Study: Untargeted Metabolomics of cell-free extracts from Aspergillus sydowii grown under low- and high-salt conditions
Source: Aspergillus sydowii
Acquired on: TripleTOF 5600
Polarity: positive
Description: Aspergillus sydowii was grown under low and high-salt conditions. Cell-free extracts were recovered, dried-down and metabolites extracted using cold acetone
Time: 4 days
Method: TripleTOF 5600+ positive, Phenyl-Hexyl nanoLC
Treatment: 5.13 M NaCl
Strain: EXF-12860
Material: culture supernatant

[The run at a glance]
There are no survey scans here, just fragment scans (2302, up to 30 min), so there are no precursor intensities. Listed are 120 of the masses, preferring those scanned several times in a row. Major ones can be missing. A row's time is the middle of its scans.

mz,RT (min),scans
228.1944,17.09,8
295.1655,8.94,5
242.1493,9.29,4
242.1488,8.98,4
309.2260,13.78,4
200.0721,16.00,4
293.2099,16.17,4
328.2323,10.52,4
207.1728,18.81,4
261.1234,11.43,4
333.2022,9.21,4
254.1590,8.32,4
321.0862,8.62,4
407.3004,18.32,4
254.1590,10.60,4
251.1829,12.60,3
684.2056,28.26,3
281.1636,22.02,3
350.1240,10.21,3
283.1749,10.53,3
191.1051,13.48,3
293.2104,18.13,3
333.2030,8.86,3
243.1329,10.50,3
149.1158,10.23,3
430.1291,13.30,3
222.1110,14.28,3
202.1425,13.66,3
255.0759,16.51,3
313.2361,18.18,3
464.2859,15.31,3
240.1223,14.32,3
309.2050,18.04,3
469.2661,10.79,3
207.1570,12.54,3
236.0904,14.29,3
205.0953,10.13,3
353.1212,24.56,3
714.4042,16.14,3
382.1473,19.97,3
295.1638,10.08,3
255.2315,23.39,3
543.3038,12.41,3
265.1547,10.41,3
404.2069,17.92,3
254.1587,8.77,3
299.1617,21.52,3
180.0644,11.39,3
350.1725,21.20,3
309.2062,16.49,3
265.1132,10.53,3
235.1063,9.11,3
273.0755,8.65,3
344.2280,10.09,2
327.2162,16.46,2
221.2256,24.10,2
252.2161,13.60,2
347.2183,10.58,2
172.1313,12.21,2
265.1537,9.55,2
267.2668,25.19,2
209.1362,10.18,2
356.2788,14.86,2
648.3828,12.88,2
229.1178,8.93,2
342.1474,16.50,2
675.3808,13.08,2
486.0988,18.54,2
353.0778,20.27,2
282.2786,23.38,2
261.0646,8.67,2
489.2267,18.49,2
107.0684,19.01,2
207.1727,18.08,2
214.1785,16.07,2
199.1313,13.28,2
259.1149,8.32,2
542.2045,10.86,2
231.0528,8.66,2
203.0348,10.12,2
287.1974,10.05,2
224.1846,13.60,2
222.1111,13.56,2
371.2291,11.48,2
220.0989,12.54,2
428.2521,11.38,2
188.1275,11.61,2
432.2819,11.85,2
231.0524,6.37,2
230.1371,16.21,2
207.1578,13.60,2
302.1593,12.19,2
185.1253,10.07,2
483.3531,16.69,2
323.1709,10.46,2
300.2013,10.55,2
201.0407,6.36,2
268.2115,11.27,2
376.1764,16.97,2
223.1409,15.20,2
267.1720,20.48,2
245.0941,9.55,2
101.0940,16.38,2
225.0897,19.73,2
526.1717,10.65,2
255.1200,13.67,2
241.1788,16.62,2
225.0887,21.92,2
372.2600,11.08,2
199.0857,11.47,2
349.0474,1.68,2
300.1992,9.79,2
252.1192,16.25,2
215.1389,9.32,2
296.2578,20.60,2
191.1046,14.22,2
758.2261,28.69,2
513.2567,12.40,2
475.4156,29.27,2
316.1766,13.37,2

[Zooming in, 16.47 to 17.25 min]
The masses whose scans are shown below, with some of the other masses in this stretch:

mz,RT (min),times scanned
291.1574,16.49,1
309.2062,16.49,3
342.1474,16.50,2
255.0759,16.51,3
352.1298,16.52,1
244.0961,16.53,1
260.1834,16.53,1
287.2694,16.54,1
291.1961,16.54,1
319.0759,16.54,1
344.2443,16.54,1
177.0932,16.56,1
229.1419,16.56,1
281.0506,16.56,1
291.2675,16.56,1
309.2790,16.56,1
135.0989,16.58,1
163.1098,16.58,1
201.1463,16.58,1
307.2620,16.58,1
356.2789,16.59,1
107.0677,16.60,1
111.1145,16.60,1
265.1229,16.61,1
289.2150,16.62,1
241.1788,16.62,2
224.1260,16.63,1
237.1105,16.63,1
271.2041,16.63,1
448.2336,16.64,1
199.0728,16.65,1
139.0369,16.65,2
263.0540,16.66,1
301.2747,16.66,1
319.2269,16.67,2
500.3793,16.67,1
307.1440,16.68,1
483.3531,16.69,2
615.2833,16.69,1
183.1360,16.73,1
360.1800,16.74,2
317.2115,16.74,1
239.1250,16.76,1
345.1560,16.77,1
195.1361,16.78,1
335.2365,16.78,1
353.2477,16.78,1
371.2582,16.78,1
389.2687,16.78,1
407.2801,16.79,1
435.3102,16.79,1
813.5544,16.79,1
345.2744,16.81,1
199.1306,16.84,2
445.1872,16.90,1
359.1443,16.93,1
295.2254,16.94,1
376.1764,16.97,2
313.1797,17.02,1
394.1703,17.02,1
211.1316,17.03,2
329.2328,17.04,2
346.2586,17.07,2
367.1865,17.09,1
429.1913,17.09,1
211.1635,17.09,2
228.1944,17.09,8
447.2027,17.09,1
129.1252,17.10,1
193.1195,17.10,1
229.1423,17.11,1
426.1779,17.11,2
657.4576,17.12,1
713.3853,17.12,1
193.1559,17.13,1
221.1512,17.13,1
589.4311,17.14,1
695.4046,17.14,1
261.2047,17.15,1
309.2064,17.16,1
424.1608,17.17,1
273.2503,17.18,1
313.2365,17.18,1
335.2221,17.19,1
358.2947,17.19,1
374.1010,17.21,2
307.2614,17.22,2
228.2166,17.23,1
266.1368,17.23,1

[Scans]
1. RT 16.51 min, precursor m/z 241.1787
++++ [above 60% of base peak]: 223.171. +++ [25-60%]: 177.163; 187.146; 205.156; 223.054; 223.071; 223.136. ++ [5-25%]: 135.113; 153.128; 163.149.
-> Ion formula probably C14H25O3+.

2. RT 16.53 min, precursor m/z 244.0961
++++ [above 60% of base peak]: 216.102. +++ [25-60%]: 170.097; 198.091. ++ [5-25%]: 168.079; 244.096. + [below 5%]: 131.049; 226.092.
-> Tentatively 2-(2-formylpyrrol-1-yl)-3-phenylpropanoic acid, O=Cc1cccn1C(Cc1ccccc1)C(=O)O (C14H13NO3, [M+H]+).
Assigned peaks:
  244.096: C14H14NO3+ (precursor)
  216.102: C13H14NO2+ loss of CO
  198.091: C13H12NO+ loss of CH2O2
  170.097: C12H12N+ loss of C2H2O3
Candidates for C14H13NO3 [M+H]+, with the chance of each:
  2-(2-formylpyrrol-1-yl)-3-phenylpropanoic acid, O=Cc1cccn1C(Cc1ccccc1)C(=O)O: 67%
  O=C(O)C1=CCC2C(Cc3ccccc3)C(=O)N12: 4%
  something else: 29%

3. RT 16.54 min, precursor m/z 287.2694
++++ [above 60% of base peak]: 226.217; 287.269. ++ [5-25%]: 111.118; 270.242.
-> Likely formula C16H34N2O2 ([M+H]+, ion C16H35N2O2+).
Assigned peaks:
  287.269: C16H35N2O2+ (precursor)
  270.242: C16H32NO2+ loss of NH3
  226.217: C14H28NO+ loss of C2H7NO
  111.118: C8H15+
Candidates for C16H34N2O2 [M+H]+, with the chance of each:
  N-[2-(2-hydroxyethylamino)ethyl]dodecanamide, CCCCCCCCCCCC(=O)NCCNCCO: 47%
  N-(2-aminoethyl)-N-(2-hydroxyethyl)dodecanamide, CCCCCCCCCCCC(=O)N(CCN)CCO: 5%
  something else: 48%

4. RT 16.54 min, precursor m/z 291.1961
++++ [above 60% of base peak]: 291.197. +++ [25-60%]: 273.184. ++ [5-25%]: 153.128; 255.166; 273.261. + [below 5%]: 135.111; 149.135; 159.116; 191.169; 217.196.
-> Ion formula probably C18H27O3+.
Assigned peaks:
  291.197: C18H27O3+ (precursor)
  273.184: C18H25O2+ loss of H2O
  217.196: C16H25+ loss of C2H2O3
  159.116: C12H15+
  153.128: C10H17O+
Candidates for C18H26O3 [M+H]+, with the chance of each:
  oxabolone, CC12CCC3C4CCC(=O)C(O)=C4CCC3C1CCC2O: 10%
  COC(=O)C12CCCC=C1C1(C)CCC(=O)C(C)C1CC2: 5%
  something else: 85%

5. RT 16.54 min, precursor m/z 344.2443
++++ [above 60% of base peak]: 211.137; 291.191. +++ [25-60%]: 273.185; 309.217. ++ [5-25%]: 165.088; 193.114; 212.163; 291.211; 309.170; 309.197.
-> Ion formula probably C18H34NO5+. This ion alone may not settle the call. Much of the strong signal is not assigned to this ion.

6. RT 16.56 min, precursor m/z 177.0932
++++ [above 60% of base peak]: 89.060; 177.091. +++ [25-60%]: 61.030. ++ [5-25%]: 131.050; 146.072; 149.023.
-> Ion formula probably C11H13O2+.
Assigned peaks:
  177.091: C11H13O2+ (precursor)
  131.050: C9H7O+ loss of C2H6O
  61.030: C2H5O2+
Candidates for C11H12O2 [M+H]+, with the chance of each:
  Ethyl cinnamate, CCOC(=O)C=Cc1ccccc1: 8%
  Cinnamyl acetate, CC(=O)OCC=Cc1ccccc1: 5%
  something else: 87%

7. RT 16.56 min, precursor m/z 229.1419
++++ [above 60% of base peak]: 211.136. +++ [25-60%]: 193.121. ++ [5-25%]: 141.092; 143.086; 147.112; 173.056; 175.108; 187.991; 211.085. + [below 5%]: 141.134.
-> Ion formula probably C12H21O4+. This ion alone may not settle the call.

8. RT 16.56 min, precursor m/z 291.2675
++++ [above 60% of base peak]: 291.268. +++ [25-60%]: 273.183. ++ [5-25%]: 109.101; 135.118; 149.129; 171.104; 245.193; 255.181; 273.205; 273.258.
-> The ion is C20H35O+.

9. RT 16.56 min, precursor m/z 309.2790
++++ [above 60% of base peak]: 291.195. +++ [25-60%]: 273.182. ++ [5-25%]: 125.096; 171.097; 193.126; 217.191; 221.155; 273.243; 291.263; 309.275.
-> The ion is C20H37O2+. This ion alone may not settle the call. Much of the strong signal is not assigned to this ion.

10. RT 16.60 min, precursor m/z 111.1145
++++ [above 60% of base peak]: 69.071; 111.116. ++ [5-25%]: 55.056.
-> Ion formula probably C8H15+.
Assigned peaks:
  111.116: C8H15+ (precursor)
  69.071: C5H9+ loss of C3H6
  55.056: C4H7+ loss of C4H8

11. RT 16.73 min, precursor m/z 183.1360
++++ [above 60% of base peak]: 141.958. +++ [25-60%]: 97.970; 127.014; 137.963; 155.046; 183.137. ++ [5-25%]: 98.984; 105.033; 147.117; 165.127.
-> Likely formula C11H18O2 ([M+H]+, ion C11H19O2+).

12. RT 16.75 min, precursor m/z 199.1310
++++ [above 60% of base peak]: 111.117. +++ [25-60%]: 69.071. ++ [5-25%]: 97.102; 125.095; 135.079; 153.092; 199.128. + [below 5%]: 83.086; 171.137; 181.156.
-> The ion is C11H19O3+.
Assigned peaks:
  171.137: C10H19O2+ loss of CO
  153.092: C9H13O2+ loss of C2H6O
  135.079: C9H11O+
  125.095: C8H13O+ loss of C3H6O2
  111.117: C8H15+ loss of C3H4O3
  97.102: C7H13+
  69.071: C5H9+

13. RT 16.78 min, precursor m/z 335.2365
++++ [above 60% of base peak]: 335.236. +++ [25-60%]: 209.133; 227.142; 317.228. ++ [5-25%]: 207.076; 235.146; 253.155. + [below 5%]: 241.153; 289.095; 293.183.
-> The ion is C24H31O+. May be an in-source fragment.
Assigned peaks:
  335.236: C24H31O+ (precursor)
  317.228: C24H29+ loss of H2O
  235.146: C18H19+
  227.142: C16H19O+
  209.133: C16H17+

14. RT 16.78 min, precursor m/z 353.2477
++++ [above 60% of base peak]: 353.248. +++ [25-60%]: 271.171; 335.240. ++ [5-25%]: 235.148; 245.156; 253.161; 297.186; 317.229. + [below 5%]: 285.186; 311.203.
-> Ion formula probably C24H33O2+. May be an in-source fragment.
Assigned peaks:
  353.248: C24H33O2+ (precursor)
  335.240: C24H31O+ loss of H2O
  317.229: C24H29+ loss of 2 H2O
  311.203: C21H27O2+ loss of C3H6
  297.186: C20H25O2+ loss of C4H8
  285.186: C19H25O2+ loss of C5H8
  271.171: C18H23O2+ loss of C6H10
  253.161: C18H21O+
  245.156: C16H21O2+
  235.148: C18H19+

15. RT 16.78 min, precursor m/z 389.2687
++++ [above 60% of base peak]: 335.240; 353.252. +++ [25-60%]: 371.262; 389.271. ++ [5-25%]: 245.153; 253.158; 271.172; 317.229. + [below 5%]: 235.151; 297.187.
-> The ion is C24H37O4+.
Assigned peaks:
  389.271: C24H37O4+ (precursor)
  371.262: C24H35O3+ loss of H2O
  353.252: C24H33O2+ loss of 2 H2O
  335.240: C24H31O+ loss of 3 H2O
  317.229: C24H29+
  271.172: C18H23O2+
  245.153: C16H21O2+

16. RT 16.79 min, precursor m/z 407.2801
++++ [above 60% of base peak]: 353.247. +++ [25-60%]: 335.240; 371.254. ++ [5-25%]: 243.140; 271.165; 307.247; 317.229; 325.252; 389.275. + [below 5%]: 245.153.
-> Tentatively 3-alpha-7-beta-12-keto, CC(CCC(=O)O)C1CCC2C3C(O)CC4CC(O)CCC4(C)C3CC(=O)C12C (C24H38O5, [M+H]+).
Assigned peaks:
  353.247: C24H33O2+ loss of 3 H2O
  335.240: C24H31O+
  325.252: C23H33O+
  307.247: C16H35O5+
  245.153: C16H21O2+
Candidates for C24H38O5 [M+H]+, with the chance of each:
  3-alpha-7-beta-12-keto, CC(CCC(=O)O)C1CCC2C3C(O)CC4CC(O)CCC4(C)C3CC(=O)C12C: 55%
  3alpha,12beta-Dihydroxy-11-oxo-5beta-cholan-24-oic Acid, CC(CCC(=O)O)C1CCC2C3CCC4CC(O)CCC4(C)C3C(=O)C(O)C12C: 5%
  CC(CCC(=O)O)C1CC(=O)C2C3CCC4CC(O)CCC4(C)C3CC(O)C12C: 4%
  something else: 36%

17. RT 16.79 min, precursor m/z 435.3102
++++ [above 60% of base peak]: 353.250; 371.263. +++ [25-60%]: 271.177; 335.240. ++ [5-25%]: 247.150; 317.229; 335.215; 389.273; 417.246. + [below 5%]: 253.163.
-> Likely formula C26H42O5 ([M+H]+, ion C26H43O5+). Likely class: Steroids and steroid derivatives.
Assigned peaks:
  389.273: C24H37O4+ loss of C2H6O
  371.263: C24H35O3+
  353.250: C24H33O2+
  335.240: C24H31O+
  317.229: C24H29+
Candidates for C26H42O5 [M+H]+, with the chance of each:
  CCOC(=O)CCC(C)C1CCC2C3C(O)CC4CC(O)CCC4(C)C3CC(=O)C12C (in silico): 19%
  something else: 81%

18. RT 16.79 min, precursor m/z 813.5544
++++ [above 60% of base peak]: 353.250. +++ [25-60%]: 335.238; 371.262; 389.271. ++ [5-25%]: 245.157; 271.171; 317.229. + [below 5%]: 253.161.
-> Appears at about the same time as scan 16, and together they fit one molecule, C24H38O5, as [M+H]+ there and [2M+H]+ here. That would make the ion C48H77O10+.
Assigned peaks:
  389.271: C24H37O4+
  371.262: C24H35O3+
  335.238: C24H31O+
  271.171: C18H23O2+
  253.161: C18H21O+
  245.157: C16H21O2+

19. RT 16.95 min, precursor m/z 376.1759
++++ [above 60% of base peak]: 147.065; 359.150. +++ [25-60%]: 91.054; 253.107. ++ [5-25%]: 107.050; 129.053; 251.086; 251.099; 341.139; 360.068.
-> Likely formula C20H22O6 ([M+NH4]+, ion C20H26NO6+).
Assigned peaks:
  359.150: C20H23O6+ loss of NH3
  341.139: C20H21O5+ loss of H2O + NH3
  253.107: C13H17O5+
  147.065: C6H11O4+
  129.053: C6H9O3+
  107.050: C7H7O+
  91.054: C7H7+
Candidates for C20H22O6 [M+NH4]+, with the chance of each:
  OCC(O)C1OC(c2ccccc2)OC2COC(c3ccccc3)OC21: 16%
  OCC1OC(c2ccccc2)OC2COC(c3ccccc3)OC2C1O: 6%
  OCC1OC(c2ccccc2)OCC2OC(c3ccccc3)OC2C1O: 5%
  OC1COC(c2ccccc2)OCC2OC(c3ccccc3)OC2C1O: 5%
  OCC1OC(c2ccccc2)OC2C(CO)OC(c3ccccc3)OC12: 4%
  something else: 64%

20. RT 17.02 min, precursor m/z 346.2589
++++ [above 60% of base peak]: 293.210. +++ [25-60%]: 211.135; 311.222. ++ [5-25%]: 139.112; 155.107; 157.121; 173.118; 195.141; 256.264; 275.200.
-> Likely formula C18H32O5 ([M+NH4]+, ion C18H36NO5+).
Assigned peaks:
  311.222: C18H31O4+ loss of H2O + NH3
  293.210: C18H29O3+ loss of 2 H2O + NH3
  275.200: C18H27O2+
  256.264: C16H34NO+ loss of C2H2O4
  173.118: C9H17O3+
  157.121: C9H17O2+
  155.107: C9H15O2+
  139.112: C9H15O+

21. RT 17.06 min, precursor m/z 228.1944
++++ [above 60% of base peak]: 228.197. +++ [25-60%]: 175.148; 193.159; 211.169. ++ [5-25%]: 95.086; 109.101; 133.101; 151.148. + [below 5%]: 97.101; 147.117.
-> The ion is C13H26NO2+.
Assigned peaks:
  228.197: C13H26NO2+ (precursor)
  211.169: C13H23O2+ loss of NH3
  193.159: C13H21O+ loss of H2O + NH3
  175.148: C13H19+ loss of 2 H2O + NH3
  151.148: C11H19+ loss of C2H7NO2
  147.117: C11H15+
  133.101: C10H13+
  109.101: C8H13+
  97.101: C7H13+
  95.086: C7H11+

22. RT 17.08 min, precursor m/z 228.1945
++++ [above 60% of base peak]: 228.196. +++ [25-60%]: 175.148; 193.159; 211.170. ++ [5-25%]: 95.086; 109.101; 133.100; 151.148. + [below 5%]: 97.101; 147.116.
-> The ion is C13H26NO2+. Likely class: Fatty Acyls.
Assigned peaks:
  228.196: C13H26NO2+ (precursor)
  211.170: C13H23O2+ loss of NH3
  193.159: C13H21O+ loss of H2O + NH3
  175.148: C13H19+ loss of 2 H2O + NH3
  151.148: C11H19+ loss of C2H7NO2
  147.116: C11H15+
  133.100: C10H13+
  109.101: C8H13+
  97.101: C7H13+
  95.086: C7H11+

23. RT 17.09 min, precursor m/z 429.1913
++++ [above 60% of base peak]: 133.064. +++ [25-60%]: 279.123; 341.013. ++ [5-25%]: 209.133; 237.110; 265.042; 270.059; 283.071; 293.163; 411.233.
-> The ion is C24H29O7+. This ion alone may not settle the call.
Assigned peaks:
  279.123: C15H19O5+
  237.110: C13H17O4+
  209.133: C16H17+
  133.064: C9H9O+

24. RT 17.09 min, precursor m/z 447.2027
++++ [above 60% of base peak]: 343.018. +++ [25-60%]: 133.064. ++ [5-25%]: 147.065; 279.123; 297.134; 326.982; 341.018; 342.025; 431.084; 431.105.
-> Likely formula C24H30O8 ([M+H]+, ion C24H31O8+). Much of the strong signal is not assigned to this ion.

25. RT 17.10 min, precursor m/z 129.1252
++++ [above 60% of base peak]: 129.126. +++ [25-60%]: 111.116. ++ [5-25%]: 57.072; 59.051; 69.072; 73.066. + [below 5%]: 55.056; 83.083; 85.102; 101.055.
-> The ion is C8H17O+.
Assigned peaks:
  129.126: C8H17O+ (precursor)
  111.116: C8H15+ loss of H2O
  85.102: C6H13+ loss of C2H4O
  73.066: C4H9O+ loss of C4H8
  69.072: C5H9+ loss of C3H8O
  59.051: C3H7O+ loss of C5H10
  55.056: C4H7+ loss of C4H10O

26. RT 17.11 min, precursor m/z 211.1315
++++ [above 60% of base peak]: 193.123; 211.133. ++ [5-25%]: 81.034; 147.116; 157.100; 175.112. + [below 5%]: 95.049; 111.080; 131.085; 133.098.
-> Likely formula C12H18O3 ([M+H]+, ion C12H19O3+).
Assigned peaks:
  211.133: C12H19O3+ (precursor)
  193.123: C12H17O2+ loss of H2O
  175.112: C12H15O+ loss of 2 H2O
  157.100: C12H13+ loss of 3 H2O
  147.116: C11H15+ loss of CH2O2 + H2O
  111.080: C7H11O+
  81.034: C5H5O+
Candidates for C12H18O3 [M+H]+, with the chance of each:
  2-furan-octanoic acid, O=C(O)CCCCCCCc1ccco1: 15%
  7-(3-oxocyclopenten-1-yl)heptanoic acid, O=C(O)CCCCCCC1=CC(=O)CC1: 5%
  something else: 80%

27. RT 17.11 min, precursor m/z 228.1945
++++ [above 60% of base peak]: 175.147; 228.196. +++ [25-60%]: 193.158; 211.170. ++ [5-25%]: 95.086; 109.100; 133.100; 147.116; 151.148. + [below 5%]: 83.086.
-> The ion is C13H26NO2+.
Assigned peaks:
  228.196: C13H26NO2+ (precursor)
  211.170: C13H23O2+ loss of NH3
  193.158: C13H21O+ loss of H2O + NH3
  175.147: C13H19+ loss of 2 H2O + NH3
  151.148: C11H19+ loss of C2H7NO2
  147.116: C11H15+
  133.100: C10H13+
  109.100: C8H13+
  95.086: C7H11+
  83.086: C6H11+

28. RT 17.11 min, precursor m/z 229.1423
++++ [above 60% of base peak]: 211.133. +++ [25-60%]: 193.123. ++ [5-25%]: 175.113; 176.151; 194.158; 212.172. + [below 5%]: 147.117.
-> Likely formula C12H20O4 ([M+H]+, ion C12H21O4+).
Assigned peaks:
  211.133: C12H19O3+ loss of H2O
  193.123: C12H17O2+ loss of 2 H2O
  175.113: C12H15O+ loss of 3 H2O

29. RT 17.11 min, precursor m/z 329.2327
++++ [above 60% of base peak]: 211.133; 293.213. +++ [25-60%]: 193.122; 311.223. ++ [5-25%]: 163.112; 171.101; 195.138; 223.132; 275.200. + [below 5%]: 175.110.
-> Likely formula C18H32O5 ([M+H]+, ion C18H33O5+).
Assigned peaks:
  311.223: C18H31O4+ loss of H2O
  293.213: C18H29O3+ loss of 2 H2O
  275.200: C18H27O2+ loss of 3 H2O
  211.133: C12H19O3+
  195.138: C12H19O2+
  171.101: C9H15O3+
  163.112: C11H15O+

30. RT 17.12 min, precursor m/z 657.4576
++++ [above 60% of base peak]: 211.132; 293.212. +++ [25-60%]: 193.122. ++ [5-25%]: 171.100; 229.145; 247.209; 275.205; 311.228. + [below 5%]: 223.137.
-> Comes out with scan 20, and together they fit one molecule, C18H32O5, as [M+NH4]+ there and [2M+H]+ here. So this ion is probably C36H65O10+.
Assigned peaks:
  293.212: C18H29O3+
  247.209: C17H27O+
  229.145: C12H21O4+
  211.132: C12H19O3+
  193.122: C12H17O2+
  171.100: C9H15O3+

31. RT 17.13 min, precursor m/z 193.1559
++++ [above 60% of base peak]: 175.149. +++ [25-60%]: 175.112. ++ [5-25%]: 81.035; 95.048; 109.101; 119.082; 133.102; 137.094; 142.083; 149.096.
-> Ion formula probably C13H21O+.
Assigned peaks:
  175.149: C13H19+ loss of H2O
  149.096: C10H13O+ loss of C3H8
  133.102: C10H13+ loss of C3H8O
  109.101: C8H13+ loss of C5H8O
  95.048: C6H7O+ loss of C7H14
  81.035: C5H5O+
Candidates for C13H20O [M+H]+, with the chance of each:
  Cycloionone, CC1=CC=C2C(C)(C)CCCC2(C)O1: 17%
  CC1=CCC(CO)CC2C1=CCC2C: 3%
  Isospirene, CC1=CCC(C)C(C)C12C=CC(C)O2: 3%
  something else: 77%

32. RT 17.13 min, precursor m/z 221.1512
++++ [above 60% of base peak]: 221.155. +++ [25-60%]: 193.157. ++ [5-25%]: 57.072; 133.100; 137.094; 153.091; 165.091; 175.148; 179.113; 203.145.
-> Likely formula C14H20O2 ([M+H]+, ion C14H21O2+).
Assigned peaks:
  221.155: C14H21O2+ (precursor)
  203.145: C14H19O+ loss of H2O
  193.157: C13H21O+ loss of CO
  175.148: C13H19+ loss of CH2O2
  165.091: C10H13O2+ loss of C4H8
  153.091: C9H13O2+ loss of C5H8
  133.100: C10H13+ loss of C4H8O2
  57.072: C4H9+
Candidates for C14H20O2 [M+H]+, with the chance of each:
  2,6-Di-tert-butyl-1,4-benzoquinone, CC(C)(C)C1=CC(=O)C=C(C(C)(C)C)C1=O: 15%
  3,5-Di-tert-butyl-o-benzoquinone, CC(C)(C)C1=CC(=O)C(=O)C(C(C)(C)C)=C1: 11%
  CC(C)(C)C1=CC(=O)C(C(C)(C)C)=CC1=O: 5%
  something else: 69%

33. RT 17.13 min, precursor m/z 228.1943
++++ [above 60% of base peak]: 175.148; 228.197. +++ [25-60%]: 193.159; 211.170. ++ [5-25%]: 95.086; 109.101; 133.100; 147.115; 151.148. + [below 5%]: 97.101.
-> The ion is C13H26NO2+.
Assigned peaks:
  228.197: C13H26NO2+ (precursor)
  211.170: C13H23O2+ loss of NH3
  193.159: C13H21O+ loss of H2O + NH3
  175.148: C13H19+ loss of 2 H2O + NH3
  151.148: C11H19+ loss of C2H7NO2
  147.115: C11H15+
  133.100: C10H13+
  109.101: C8H13+
  97.101: C7H13+
  95.086: C7H11+

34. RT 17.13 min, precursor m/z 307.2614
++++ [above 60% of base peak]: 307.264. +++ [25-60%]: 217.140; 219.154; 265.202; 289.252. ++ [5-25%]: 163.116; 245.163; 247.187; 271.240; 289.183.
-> Ion formula probably C20H35O2+.

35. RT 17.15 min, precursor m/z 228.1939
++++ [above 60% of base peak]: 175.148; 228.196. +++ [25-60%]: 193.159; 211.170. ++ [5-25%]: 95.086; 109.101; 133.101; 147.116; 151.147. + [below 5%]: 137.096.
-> The ion is C13H26NO2+.
Assigned peaks:
  228.196: C13H26NO2+ (precursor)
  211.170: C13H23O2+ loss of NH3
  193.159: C13H21O+ loss of H2O + NH3
  175.148: C13H19+ loss of 2 H2O + NH3
  151.147: C11H19+ loss of C2H7NO2
  147.116: C11H15+
  133.101: C10H13+
  109.101: C8H13+
  95.086: C7H11+

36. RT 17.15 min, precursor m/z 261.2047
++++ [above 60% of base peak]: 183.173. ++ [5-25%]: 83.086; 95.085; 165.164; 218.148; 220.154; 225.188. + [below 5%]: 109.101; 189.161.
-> Likely formula C14H28O4 ([M+H]+, ion C14H29O4+).
Assigned peaks:
  225.188: C14H25O2+ loss of 2 H2O
  183.173: C12H23O+ loss of C2H6O3
  165.164: C12H21+
  109.101: C8H13+
  95.085: C7H11+
  83.086: C6H11+

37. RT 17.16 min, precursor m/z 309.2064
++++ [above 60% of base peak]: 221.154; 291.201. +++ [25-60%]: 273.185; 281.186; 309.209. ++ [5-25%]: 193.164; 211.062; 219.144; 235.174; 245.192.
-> Ion formula probably C18H29O4+.

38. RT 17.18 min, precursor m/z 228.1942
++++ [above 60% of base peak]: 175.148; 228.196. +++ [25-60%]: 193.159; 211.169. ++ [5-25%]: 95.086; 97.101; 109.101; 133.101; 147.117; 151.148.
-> The ion is C13H26NO2+.
Assigned peaks:
  228.196: C13H26NO2+ (precursor)
  211.169: C13H23O2+ loss of NH3
  193.159: C13H21O+ loss of H2O + NH3
  175.148: C13H19+ loss of 2 H2O + NH3
  151.148: C11H19+ loss of C2H7NO2
  147.117: C11H15+
  133.101: C10H13+
  109.101: C8H13+
  97.101: C7H13+
  95.086: C7H11+

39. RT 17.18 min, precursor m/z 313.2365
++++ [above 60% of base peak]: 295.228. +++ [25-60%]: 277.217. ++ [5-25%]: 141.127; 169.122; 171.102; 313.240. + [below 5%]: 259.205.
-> The ion is C18H33O4+. This ion alone may not settle the call.
Assigned peaks:
  313.240: C18H33O4+ (precursor)
  295.228: C18H31O3+ loss of H2O
  277.217: C18H29O2+ loss of 2 H2O
  259.205: C18H27O+ loss of 3 H2O
  171.102: C9H15O3+
  169.122: C10H17O2+
  141.127: C9H17O+

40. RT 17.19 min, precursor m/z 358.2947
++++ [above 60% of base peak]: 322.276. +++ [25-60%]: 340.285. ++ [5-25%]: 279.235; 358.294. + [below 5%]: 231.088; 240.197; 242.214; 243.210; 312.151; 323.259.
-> The ion is C20H40NO4+.
Assigned peaks:
  358.294: C20H40NO4+ (precursor)
  340.285: C20H38NO3+ loss of H2O
  323.259: C20H35O3+ loss of H2O + NH3
  322.276: C20H36NO2+ loss of 2 H2O
  279.235: C18H31O2+
  243.210: C18H27+
  240.197: C14H26NO2+

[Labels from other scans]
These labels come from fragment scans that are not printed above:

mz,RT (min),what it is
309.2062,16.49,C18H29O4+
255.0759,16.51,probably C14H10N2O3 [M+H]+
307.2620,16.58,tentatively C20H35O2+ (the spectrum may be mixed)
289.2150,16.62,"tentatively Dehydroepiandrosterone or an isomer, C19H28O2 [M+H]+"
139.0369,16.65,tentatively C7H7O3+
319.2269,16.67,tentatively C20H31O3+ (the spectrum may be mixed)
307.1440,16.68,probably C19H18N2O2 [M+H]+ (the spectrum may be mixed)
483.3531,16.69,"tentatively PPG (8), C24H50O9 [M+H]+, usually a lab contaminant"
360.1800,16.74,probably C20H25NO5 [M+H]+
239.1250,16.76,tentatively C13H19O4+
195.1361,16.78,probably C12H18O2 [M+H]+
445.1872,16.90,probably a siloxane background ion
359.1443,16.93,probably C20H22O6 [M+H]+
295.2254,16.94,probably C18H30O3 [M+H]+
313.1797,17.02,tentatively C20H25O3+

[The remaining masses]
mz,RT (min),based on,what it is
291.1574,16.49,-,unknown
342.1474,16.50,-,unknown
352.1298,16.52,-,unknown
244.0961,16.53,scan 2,"tentatively 2-(2-formylpyrrol-1-yl)-3-phenylpropanoic acid, C14H13NO3 [M+H]+"
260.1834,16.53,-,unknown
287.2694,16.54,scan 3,probably C16H34N2O2 [M+H]+
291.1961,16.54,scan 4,tentatively C18H27O3+
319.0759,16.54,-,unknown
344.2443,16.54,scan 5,tentatively C18H34NO5+ (the spectrum may be mixed)
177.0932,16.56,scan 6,tentatively C11H13O2+
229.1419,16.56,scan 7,tentatively C12H21O4+
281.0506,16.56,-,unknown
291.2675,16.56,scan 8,probably C20H35O+
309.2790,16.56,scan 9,probably C20H37O2+ (the spectrum may be mixed)
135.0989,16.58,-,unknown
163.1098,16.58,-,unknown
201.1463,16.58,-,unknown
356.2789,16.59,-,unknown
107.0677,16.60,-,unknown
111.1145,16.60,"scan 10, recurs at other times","tentatively C8H15+ (perhaps background, or a peak's tail)"
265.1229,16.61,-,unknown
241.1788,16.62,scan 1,tentatively C14H25O3+
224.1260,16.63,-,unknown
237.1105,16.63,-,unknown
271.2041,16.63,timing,probably [M+H-H2O]+ of the molecule that gives 289.2150 (tentatively Dehydroepiandrosterone or an isomer)
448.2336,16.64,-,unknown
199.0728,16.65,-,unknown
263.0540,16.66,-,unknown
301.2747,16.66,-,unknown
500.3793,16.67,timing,"probably [M+NH4]+ of the molecule that gives 483.3531 (tentatively PPG (8)), usually a lab contaminant"
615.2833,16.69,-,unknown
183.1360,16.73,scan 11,probably C11H18O2 [M+H]+
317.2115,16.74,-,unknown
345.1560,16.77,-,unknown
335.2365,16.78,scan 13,C24H31O+
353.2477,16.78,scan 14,tentatively C24H33O2+
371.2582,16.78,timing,probably [M+H-2H2O]+ of the molecule that gives 407.2801 (tentatively 3-alpha-7-beta-12-keto)
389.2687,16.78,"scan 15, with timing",probably [M+H-H2O]+ of the molecule that gives 407.2801 (tentatively 3-alpha-7-beta-12-keto)
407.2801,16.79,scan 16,"tentatively 3-alpha-7-beta-12-keto, C24H38O5 [M+H]+"
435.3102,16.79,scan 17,probably C26H42O5 [M+H]+
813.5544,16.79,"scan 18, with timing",probably [2M+H]+ of the molecule that gives 407.2801 (tentatively 3-alpha-7-beta-12-keto)
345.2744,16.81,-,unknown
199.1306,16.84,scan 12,C11H19O3+
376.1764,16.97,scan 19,probably C20H22O6 [M+NH4]+
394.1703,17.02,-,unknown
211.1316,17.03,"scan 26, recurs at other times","probably C12H18O3 [M+H]+ (perhaps background, or a peak's tail)"
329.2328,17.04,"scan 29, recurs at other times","probably C18H32O5 [M+H]+ (perhaps background, or a peak's tail)"
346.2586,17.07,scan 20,probably C18H32O5 [M+NH4]+
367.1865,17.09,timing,probably [M+K]+ of the molecule that gives 346.2586 (C18H32O5)
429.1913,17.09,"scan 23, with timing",probably [M+H-H2O]+ of the molecule that gives 447.2027 (C24H30O8)
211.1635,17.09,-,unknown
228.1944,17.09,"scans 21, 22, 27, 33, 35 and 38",C13H26NO2+
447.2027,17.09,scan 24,probably C24H30O8 [M+H]+ (the spectrum may be mixed)
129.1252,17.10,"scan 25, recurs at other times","C8H17O+ (perhaps background, or a peak's tail)"
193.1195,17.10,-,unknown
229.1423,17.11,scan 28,probably C12H20O4 [M+H]+
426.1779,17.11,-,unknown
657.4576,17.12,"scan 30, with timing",probably [2M+H]+ of the molecule that gives 346.2586 (C18H32O5)
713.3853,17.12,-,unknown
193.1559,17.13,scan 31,tentatively C13H21O+
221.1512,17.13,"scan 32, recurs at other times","probably C14H20O2 [M+H]+ (perhaps background, or a peak's tail)"
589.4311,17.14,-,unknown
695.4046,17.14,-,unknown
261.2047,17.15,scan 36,probably C14H28O4 [M+H]+
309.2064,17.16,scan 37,tentatively C18H29O4+
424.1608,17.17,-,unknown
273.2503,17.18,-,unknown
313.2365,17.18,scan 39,probably C18H33O4+
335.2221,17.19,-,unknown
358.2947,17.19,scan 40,C20H40NO4+
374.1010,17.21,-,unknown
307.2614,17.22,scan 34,tentatively C20H35O2+
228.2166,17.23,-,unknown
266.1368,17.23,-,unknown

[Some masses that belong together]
- At 16.62 min, 2 masses probably come from one molecule, tentatively Dehydroepiandrosterone or an isomer (C19H28O2): 289.2150 [M+H]+ and 271.2041 [M+H-H2O]+.
- At 16.69 min, 2 masses probably come from one molecule, tentatively PPG (8) (C24H50O9), usually a lab contaminant: 483.3531 [M+H]+ and 500.3793 [M+NH4]+.
- At 16.79 min, 4 masses probably come from one molecule, tentatively 3-alpha-7-beta-12-keto (C24H38O5): 407.2801 [M+H]+, 389.2687 [M+H-H2O]+, 371.2582 [M+H-2H2O]+ and 813.5544 [2M+H]+.
- At 17.07 min, 3 masses probably come from one molecule, C18H32O5: 346.2586 [M+NH4]+, 367.1865 [M+K]+ and 657.4576 [2M+H]+.
- At 17.09 min, 2 masses probably come from one molecule, C24H30O8: 447.2027 [M+H]+ and 429.1913 [M+H-H2O]+.